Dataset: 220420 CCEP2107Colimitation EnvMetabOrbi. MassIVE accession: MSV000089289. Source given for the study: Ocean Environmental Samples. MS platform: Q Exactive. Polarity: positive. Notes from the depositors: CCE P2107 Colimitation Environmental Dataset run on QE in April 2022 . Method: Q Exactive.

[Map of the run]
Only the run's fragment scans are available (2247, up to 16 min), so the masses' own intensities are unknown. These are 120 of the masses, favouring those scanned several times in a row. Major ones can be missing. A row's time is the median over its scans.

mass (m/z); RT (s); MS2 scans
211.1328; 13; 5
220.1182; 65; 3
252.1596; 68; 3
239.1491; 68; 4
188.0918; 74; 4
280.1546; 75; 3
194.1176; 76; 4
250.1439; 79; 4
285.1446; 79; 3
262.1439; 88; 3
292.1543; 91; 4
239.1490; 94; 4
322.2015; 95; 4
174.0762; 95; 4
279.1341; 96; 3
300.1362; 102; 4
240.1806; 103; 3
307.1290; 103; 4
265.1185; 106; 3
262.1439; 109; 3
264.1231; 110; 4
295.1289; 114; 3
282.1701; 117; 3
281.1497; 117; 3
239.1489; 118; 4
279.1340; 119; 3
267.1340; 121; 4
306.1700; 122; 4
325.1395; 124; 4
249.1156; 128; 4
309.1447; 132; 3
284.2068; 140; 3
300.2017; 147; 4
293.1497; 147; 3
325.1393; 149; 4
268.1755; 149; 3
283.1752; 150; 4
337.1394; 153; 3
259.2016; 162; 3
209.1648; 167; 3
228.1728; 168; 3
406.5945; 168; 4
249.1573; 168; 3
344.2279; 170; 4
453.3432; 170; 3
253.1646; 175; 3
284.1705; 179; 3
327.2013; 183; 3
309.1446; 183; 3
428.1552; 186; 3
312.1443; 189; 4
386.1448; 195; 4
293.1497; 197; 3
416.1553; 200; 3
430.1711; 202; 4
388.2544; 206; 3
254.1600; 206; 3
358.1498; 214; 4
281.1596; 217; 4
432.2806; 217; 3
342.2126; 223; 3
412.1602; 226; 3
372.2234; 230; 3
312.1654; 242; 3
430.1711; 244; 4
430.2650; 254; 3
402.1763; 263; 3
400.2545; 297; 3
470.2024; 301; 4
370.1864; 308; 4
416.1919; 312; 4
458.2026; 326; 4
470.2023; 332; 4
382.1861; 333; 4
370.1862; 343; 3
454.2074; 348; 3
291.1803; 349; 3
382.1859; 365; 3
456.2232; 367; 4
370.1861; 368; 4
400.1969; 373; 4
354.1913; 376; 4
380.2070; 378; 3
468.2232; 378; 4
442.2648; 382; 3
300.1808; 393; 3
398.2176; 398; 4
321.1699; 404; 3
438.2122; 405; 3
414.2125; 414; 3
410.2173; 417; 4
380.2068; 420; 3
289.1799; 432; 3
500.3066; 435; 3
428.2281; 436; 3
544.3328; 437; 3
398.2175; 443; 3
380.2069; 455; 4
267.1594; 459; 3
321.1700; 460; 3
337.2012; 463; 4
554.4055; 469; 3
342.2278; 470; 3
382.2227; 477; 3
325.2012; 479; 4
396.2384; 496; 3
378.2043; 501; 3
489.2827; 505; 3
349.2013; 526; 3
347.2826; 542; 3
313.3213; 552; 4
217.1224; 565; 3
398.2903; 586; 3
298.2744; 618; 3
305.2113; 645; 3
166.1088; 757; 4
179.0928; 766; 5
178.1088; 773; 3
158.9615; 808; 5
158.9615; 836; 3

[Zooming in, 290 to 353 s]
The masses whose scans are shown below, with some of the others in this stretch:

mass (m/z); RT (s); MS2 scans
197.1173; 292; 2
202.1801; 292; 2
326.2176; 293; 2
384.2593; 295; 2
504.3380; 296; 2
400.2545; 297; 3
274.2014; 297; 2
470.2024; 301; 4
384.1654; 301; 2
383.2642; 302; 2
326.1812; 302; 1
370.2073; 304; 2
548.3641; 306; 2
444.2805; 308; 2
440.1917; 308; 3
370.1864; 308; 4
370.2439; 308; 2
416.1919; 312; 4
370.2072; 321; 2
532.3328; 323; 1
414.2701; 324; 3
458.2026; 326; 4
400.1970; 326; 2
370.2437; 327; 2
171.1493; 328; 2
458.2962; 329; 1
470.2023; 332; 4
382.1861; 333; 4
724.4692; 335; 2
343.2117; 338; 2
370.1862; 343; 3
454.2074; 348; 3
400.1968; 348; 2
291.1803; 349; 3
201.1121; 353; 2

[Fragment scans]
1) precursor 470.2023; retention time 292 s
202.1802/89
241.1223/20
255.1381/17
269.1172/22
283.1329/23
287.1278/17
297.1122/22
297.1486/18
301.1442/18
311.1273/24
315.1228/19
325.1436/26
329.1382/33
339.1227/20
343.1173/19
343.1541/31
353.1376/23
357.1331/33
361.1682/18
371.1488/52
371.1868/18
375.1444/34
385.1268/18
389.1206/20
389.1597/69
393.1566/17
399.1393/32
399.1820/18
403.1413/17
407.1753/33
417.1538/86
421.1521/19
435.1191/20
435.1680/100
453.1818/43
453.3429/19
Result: The ion is C22H32NO10+.
Fragment ions: m/z 202.1802 C11H24NO2+; m/z 241.1223 C16H17O2+; m/z 255.1381 C17H19O2+; m/z 287.1278 C17H19O4+; m/z 297.1486 C19H21O3+; m/z 301.1442 C18H21O4+; m/z 311.1273 C19H19O4+; m/z 325.1436 C20H21O4+; m/z 329.1382 C19H21O5+; m/z 339.1227 C20H19O5+; m/z 343.1173 C19H19O6+; m/z 343.1541 C20H23O5+; m/z 357.1331 C20H21O6+; m/z 371.1488 C21H23O6+; m/z 375.1444 C20H23O7+; m/z 389.1597 C21H25O7+; m/z 417.1538 C22H25O8+

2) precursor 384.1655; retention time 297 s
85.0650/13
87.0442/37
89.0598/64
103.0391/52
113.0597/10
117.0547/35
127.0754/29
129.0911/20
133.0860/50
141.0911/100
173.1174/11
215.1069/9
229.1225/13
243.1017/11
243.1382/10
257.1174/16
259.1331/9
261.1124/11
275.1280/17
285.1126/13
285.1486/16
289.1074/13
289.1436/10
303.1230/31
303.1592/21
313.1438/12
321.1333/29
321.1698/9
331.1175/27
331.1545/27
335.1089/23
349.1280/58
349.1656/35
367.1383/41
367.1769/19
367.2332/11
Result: Likely formula C18H22O8 ([M+NH4]+, ion C18H26NO8+). A better scan would help confirm this.
Fragment ions: m/z 85.0650 C5H9O+; m/z 87.0442 C4H7O2+; m/z 89.0598 C4H9O2+; m/z 103.0391 C4H7O3+; m/z 113.0597 C6H9O2+; m/z 117.0547 C5H9O3+; m/z 127.0754 C7H11O2+; m/z 129.0911 C7H13O2+; m/z 133.0860 C6H13O3+; m/z 141.0911 C8H13O2+; m/z 173.1174 C9H17O3+; m/z 215.1069 C14H15O2+; m/z 229.1225 C15H17O2+; m/z 243.1017 C15H15O3+; m/z 243.1382 C16H19O2+; m/z 257.1174 C16H17O3+; m/z 259.1331 C16H19O3+; m/z 261.1124 C15H17O4+; m/z 275.1280 C16H19O4+; m/z 285.1126 C17H17O4+; m/z 289.1074 C16H17O5+; m/z 289.1436 C17H21O4+; m/z 303.1230 C17H19O5+; m/z 321.1333 C17H21O6+; m/z 331.1175 C18H19O6+; m/z 349.1280 C18H21O7+; m/z 367.1383 C18H23O8+

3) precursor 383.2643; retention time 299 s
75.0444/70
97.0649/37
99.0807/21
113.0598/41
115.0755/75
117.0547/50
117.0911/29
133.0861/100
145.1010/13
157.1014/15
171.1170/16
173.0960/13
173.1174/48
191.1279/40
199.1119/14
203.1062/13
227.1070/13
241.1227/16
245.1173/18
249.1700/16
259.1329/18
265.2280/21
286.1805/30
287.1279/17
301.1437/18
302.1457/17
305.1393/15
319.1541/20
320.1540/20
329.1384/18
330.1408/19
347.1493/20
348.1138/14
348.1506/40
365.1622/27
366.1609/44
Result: Likely formula C18H38O8 ([M+H]+, ion C18H39O8+).
Fragment ions: m/z 75.0444 C3H7O2+; m/z 97.0649 C6H9O+; m/z 99.0807 C6H11O+; m/z 113.0598 C6H9O2+; m/z 115.0755 C6H11O2+; m/z 117.0547 C5H9O3+; m/z 117.0911 C6H13O2+; m/z 133.0861 C6H13O3+; m/z 145.1010 C11H13+; m/z 157.1014 C12H13+; m/z 171.1170 C13H15+; m/z 173.0960 C12H13O+; m/z 173.1174 C9H17O3+; m/z 191.1279 C9H19O4+; m/z 199.1119 C14H15O+; m/z 203.1062 C13H15O2+; m/z 249.1700 C12H25O5+

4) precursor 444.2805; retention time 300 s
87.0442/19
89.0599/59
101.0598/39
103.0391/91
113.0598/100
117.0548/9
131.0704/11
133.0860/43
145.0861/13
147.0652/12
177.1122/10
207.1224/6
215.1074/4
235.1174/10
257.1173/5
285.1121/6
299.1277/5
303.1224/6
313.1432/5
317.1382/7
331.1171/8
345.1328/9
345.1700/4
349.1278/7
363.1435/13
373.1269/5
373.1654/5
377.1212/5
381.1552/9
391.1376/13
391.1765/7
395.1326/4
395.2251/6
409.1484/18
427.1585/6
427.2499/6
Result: [M+NH4]+ of C19H38O10; a weak lead is CCOC(=O)CCOCCOCCOCCOCCOCCOCCOCCO or something close to it.
Ranked candidates for C19H38O10 [M+NH4]+: 0.22 CCOC(=O)CCOCCOCCOCCOCCOCCOCCOCCO; 0.03 COCCOCCOCCOCCOCCOCCOCCOCCC(=O)OC; 0.75 none of these
Fragment ions: m/z 87.0442 C4H7O2+; m/z 89.0599 C4H9O2+; m/z 101.0598 C5H9O2+; m/z 103.0391 C4H7O3+; m/z 113.0598 C6H9O2+; m/z 117.0548 C5H9O3+; m/z 131.0704 C6H11O3+; m/z 133.0860 C6H13O3+; m/z 145.0861 C7H13O3+; m/z 147.0652 C6H11O4+; m/z 177.1122 C8H17O4+; m/z 207.1224 C9H19O5+; m/z 215.1074 C14H15O2+; m/z 235.1174 C10H19O6+

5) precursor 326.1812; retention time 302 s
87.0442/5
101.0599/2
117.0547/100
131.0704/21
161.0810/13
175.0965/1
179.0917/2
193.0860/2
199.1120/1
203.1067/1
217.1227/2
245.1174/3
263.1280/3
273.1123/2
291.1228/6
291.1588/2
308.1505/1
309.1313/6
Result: [M+NH4]+ of C13H24O8; a weak lead is COC(=O)CCOCCOCCOCCOCC(=O)OC or something close to it.
Ranked candidates for C13H24O8 [M+NH4]+: 0.18 COC(=O)CCOCCOCCOCCOCC(=O)OC; 0.15 COC(=O)COCCOCCOCCOCCOCC=O; 0.04 COC(=O)CCOCCOCCOCCOCCC(=O)O; 0.63 none of these
Fragment ions: m/z 87.0442 C4H7O2+; m/z 117.0547 C5H9O3+; m/z 131.0704 C6H11O3+; m/z 161.0810 C7H13O4+

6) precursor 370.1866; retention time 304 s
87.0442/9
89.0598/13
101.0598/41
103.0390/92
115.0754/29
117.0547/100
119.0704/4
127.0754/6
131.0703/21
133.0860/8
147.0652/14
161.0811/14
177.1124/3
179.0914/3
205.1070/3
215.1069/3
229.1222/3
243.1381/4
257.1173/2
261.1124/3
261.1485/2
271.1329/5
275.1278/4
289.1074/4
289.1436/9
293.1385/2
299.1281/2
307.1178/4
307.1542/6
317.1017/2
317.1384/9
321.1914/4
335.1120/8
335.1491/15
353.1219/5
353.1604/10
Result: Likely formula C18H24O7 ([M+NH4]+, ion C18H28NO7+). A better scan would help confirm this.
Fragment ions: m/z 87.0442 C4H7O2+; m/z 89.0598 C4H9O2+; m/z 101.0598 C5H9O2+; m/z 103.0390 C4H7O3+; m/z 115.0754 C6H11O2+; m/z 117.0547 C5H9O3+; m/z 119.0704 C5H11O3+; m/z 127.0754 C7H11O2+; m/z 131.0703 C6H11O3+; m/z 133.0860 C6H13O3+; m/z 147.0652 C6H11O4+; m/z 161.0811 C7H13O4+; m/z 271.1329 C17H19O3+; m/z 289.1436 C17H21O4+; m/z 307.1542 C17H23O5+; m/z 317.1384 C18H21O5+; m/z 335.1491 C18H23O6+; m/z 353.1604 C18H25O7+

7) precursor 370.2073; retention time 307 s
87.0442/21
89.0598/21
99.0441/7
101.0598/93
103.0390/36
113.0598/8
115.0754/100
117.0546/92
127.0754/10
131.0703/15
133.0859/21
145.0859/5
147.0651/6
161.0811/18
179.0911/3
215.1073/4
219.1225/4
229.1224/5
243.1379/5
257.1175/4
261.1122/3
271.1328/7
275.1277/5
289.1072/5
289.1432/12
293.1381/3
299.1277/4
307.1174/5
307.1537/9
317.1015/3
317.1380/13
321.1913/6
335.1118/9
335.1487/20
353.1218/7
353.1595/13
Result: Likely formula C15H28O9 ([M+NH4]+, ion C15H32NO9+).
Fragment ions: m/z 87.0442 C4H7O2+; m/z 89.0598 C4H9O2+; m/z 99.0441 C5H7O2+; m/z 101.0598 C5H9O2+; m/z 103.0390 C4H7O3+; m/z 113.0598 C6H9O2+; m/z 115.0754 C6H11O2+; m/z 117.0546 C5H9O3+; m/z 127.0754 C7H11O2+; m/z 131.0703 C6H11O3+; m/z 133.0859 C6H13O3+; m/z 145.0859 C7H13O3+; m/z 147.0651 C6H11O4+; m/z 161.0811 C7H13O4+

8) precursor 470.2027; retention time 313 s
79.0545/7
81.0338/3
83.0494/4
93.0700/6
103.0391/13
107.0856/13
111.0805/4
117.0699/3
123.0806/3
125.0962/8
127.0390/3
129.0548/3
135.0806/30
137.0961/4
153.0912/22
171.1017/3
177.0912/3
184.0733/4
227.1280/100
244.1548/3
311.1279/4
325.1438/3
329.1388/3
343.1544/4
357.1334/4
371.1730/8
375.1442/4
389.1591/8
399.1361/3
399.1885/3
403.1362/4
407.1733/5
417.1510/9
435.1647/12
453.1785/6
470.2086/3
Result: Likely formula C22H28O10 ([M+NH4]+, ion C22H32NO10+).
Fragment ions: m/z 79.0545 C6H7+; m/z 93.0700 C7H9+; m/z 103.0391 C4H7O3+; m/z 107.0856 C8H11+; m/z 125.0962 C8H13O+; m/z 135.0806 C9H11O+; m/z 153.0912 C9H13O2+; m/z 227.1280 C12H19O4+; m/z 343.1544 C20H23O5+; m/z 357.1334 C20H21O6+; m/z 375.1442 C20H23O7+; m/z 389.1591 C21H25O7+; m/z 435.1647 C22H27O9+

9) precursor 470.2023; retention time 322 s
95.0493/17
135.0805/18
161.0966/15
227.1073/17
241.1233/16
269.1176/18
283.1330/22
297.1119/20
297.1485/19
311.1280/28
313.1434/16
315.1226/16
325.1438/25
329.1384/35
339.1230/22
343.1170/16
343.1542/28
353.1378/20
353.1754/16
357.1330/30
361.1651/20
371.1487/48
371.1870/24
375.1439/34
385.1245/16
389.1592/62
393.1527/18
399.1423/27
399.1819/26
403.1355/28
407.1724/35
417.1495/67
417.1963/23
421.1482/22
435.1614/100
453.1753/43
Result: Likely formula C22H28O10 ([M+NH4]+, ion C22H32NO10+).
Fragment ions: m/z 95.0493 C6H7O+; m/z 135.0805 C9H11O+; m/z 161.0966 C11H13O+; m/z 227.1073 C15H15O2+; m/z 241.1233 C16H17O2+; m/z 297.1485 C19H21O3+; m/z 311.1280 C19H19O4+; m/z 313.1434 C19H21O4+; m/z 325.1438 C20H21O4+; m/z 329.1384 C19H21O5+; m/z 339.1230 C20H19O5+; m/z 343.1170 C19H19O6+; m/z 343.1542 C20H23O5+; m/z 353.1378 C21H21O5+; m/z 357.1330 C20H21O6+; m/z 361.1651 C20H25O6+; m/z 371.1487 C21H23O6+; m/z 375.1439 C20H23O7+; m/z 389.1592 C21H25O7+; m/z 453.1753 C22H29O10+

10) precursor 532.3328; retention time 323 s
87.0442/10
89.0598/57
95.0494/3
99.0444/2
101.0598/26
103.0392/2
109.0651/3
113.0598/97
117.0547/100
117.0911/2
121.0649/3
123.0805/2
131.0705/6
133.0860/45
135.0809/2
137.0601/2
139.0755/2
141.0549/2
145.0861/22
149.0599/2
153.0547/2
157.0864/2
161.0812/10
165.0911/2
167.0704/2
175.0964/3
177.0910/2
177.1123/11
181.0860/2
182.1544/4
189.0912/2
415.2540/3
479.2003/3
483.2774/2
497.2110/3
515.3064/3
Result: Likely formula C23H46O12 ([M+NH4]+, ion C23H50NO12+).
Ranked candidates for C23H46O12 [M+NH4]+: 0.04 COC(=O)CCCOCCOCCOCCOCCOCCOCCOCCOCCOCCO (in silico); 0.04 CCOC(=O)CCOCCOCCOCCOCCOCCOCCOCCOCCOCCO; 0.03 OCCOCCOCCOCCOCCOCCOCCOCCOCCOCCOCC1CO1; 0.89 none of these
Fragment ions: m/z 87.0442 C4H7O2+; m/z 89.0598 C4H9O2+; m/z 101.0598 C5H9O2+; m/z 113.0598 C6H9O2+; m/z 117.0547 C5H9O3+; m/z 131.0705 C6H11O3+; m/z 133.0860 C6H13O3+; m/z 145.0861 C7H13O3+; m/z 161.0812 C7H13O4+; m/z 177.1123 C8H17O4+; m/z 182.1544 C11H20NO+

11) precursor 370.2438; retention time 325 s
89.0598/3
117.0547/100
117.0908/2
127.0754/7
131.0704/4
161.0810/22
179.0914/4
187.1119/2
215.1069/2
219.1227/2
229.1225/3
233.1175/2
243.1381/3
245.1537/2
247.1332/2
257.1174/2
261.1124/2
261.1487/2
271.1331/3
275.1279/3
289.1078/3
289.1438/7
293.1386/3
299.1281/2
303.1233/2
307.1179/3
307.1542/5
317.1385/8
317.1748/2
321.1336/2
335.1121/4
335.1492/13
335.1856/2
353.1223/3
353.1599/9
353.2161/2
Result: Likely formula C16H32O8 ([M+NH4]+, ion C16H36NO8+). A better scan would help confirm this.
Fragment ions: m/z 117.0547 C5H9O3+; m/z 127.0754 C7H11O2+; m/z 161.0810 C7H13O4+

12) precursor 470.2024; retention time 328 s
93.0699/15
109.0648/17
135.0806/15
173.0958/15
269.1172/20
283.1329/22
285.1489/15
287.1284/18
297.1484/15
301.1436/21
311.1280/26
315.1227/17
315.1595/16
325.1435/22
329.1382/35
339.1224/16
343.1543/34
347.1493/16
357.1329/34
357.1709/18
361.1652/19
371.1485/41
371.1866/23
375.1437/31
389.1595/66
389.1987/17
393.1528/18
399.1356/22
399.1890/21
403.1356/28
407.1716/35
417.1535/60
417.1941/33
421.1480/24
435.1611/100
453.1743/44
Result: The ion is C22H32NO10+.
Fragment ions: m/z 93.0699 C7H9+; m/z 109.0648 C7H9O+; m/z 135.0806 C9H11O+; m/z 173.0958 C12H13O+; m/z 285.1489 C18H21O3+; m/z 287.1284 C17H19O4+; m/z 297.1484 C19H21O3+; m/z 301.1436 C18H21O4+; m/z 311.1280 C19H19O4+; m/z 315.1595 C19H23O4+; m/z 325.1435 C20H21O4+; m/z 329.1382 C19H21O5+; m/z 339.1224 C20H19O5+; m/z 343.1543 C20H23O5+; m/z 347.1493 C19H23O6+; m/z 357.1329 C20H21O6+; m/z 357.1709 C21H25O5+; m/z 361.1652 C20H25O6+; m/z 371.1485 C21H23O6+; m/z 375.1437 C20H23O7+; m/z 389.1595 C21H25O7+; m/z 399.1890 C19H29NO8+•; m/z 407.1716 C21H27O8+

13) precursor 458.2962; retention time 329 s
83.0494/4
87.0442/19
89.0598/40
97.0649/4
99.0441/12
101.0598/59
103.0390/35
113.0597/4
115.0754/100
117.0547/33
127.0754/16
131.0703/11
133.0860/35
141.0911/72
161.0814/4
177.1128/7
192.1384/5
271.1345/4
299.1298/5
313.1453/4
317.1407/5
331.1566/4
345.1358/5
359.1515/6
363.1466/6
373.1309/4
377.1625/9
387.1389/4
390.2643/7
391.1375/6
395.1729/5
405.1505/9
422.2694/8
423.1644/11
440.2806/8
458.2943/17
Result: Likely formula C20H40O10 ([M+NH4]+, ion C20H44NO10+).
Fragment ions: m/z 87.0442 C4H7O2+; m/z 89.0598 C4H9O2+; m/z 99.0441 C5H7O2+; m/z 101.0598 C5H9O2+; m/z 103.0390 C4H7O3+; m/z 115.0754 C6H11O2+; m/z 117.0547 C5H9O3+; m/z 127.0754 C7H11O2+; m/z 131.0703 C6H11O3+; m/z 133.0860 C6H13O3+; m/z 141.0911 C8H13O2+; m/z 161.0814 C7H13O4+; m/z 177.1128 C8H17O4+; m/z 192.1384 C12H18NO+; m/z 458.2943 C20H44NO10+ (precursor)

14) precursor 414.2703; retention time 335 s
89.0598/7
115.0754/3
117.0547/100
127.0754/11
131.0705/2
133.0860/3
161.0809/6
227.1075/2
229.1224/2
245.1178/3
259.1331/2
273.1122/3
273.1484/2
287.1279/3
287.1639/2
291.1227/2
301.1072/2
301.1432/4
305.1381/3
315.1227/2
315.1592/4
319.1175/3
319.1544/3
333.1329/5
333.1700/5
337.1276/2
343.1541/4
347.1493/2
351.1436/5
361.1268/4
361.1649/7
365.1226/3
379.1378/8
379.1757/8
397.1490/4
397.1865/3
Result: Likely formula C18H36O9 ([M+NH4]+, ion C18H40NO9+). A better scan would help confirm this.
Fragment ions: m/z 89.0598 C4H9O2+; m/z 117.0547 C5H9O3+; m/z 127.0754 C7H11O2+; m/z 161.0809 C7H13O4+

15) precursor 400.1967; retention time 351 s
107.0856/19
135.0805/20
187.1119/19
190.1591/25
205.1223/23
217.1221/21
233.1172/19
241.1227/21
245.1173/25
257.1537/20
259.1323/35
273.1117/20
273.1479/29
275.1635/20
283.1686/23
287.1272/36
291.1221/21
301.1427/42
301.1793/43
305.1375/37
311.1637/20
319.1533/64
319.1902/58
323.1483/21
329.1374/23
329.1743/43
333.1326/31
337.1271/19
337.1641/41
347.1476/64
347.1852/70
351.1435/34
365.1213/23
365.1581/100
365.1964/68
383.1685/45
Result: The ion is C19H30NO8+.

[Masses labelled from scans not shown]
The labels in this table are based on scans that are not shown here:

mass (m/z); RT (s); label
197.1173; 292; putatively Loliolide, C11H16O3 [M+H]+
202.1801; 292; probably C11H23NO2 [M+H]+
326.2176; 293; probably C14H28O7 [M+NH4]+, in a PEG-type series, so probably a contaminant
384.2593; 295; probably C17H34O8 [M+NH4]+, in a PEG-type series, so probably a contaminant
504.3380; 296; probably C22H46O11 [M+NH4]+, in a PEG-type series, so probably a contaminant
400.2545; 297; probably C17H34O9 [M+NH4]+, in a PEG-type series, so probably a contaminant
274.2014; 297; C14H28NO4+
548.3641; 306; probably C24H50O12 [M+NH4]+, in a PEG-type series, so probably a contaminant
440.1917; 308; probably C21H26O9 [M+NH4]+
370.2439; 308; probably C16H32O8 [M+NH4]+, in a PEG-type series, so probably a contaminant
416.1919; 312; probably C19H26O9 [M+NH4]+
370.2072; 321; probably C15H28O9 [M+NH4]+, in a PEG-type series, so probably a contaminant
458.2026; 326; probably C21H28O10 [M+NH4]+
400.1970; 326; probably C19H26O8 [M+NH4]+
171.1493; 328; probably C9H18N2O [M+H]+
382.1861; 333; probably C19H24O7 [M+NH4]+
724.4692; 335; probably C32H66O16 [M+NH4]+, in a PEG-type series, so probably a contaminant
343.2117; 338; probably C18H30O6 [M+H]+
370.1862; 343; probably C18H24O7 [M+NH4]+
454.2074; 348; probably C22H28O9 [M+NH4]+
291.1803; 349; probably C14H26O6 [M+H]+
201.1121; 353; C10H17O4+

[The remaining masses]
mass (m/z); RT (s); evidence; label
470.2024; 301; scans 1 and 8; probably C22H28O10 [M+NH4]+
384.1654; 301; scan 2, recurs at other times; probably C18H22O8 [M+NH4]+ (perhaps background, or a peak's tail)
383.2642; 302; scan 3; probably C18H38O8 [M+H]+
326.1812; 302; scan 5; tentatively COC(=O)CCOCCOCCOCCOCC(=O)OC or an isomer, C13H24O8 [M+NH4]+, usually a lab contaminant
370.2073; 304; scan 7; probably C15H28O9 [M+NH4]+, in a PEG-type series, so probably a contaminant
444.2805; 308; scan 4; tentatively CCOC(=O)CCOCCOCCOCCOCCOCCOCCOCCO or an isomer, C19H38O10 [M+NH4]+, usually a lab contaminant
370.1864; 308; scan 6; probably C18H24O7 [M+NH4]+
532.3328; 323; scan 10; probably C23H46O12 [M+NH4]+, in a PEG-type series, so probably a contaminant
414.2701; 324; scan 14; probably C18H36O9 [M+NH4]+, in a PEG-type series, so probably a contaminant
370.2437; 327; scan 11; probably C16H32O8 [M+NH4]+, in a PEG-type series, so probably a contaminant
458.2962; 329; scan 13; probably C20H40O10 [M+NH4]+, in a PEG-type series, so probably a contaminant
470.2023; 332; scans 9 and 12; probably C22H28O10 [M+NH4]+
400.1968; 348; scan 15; probably C19H30NO8+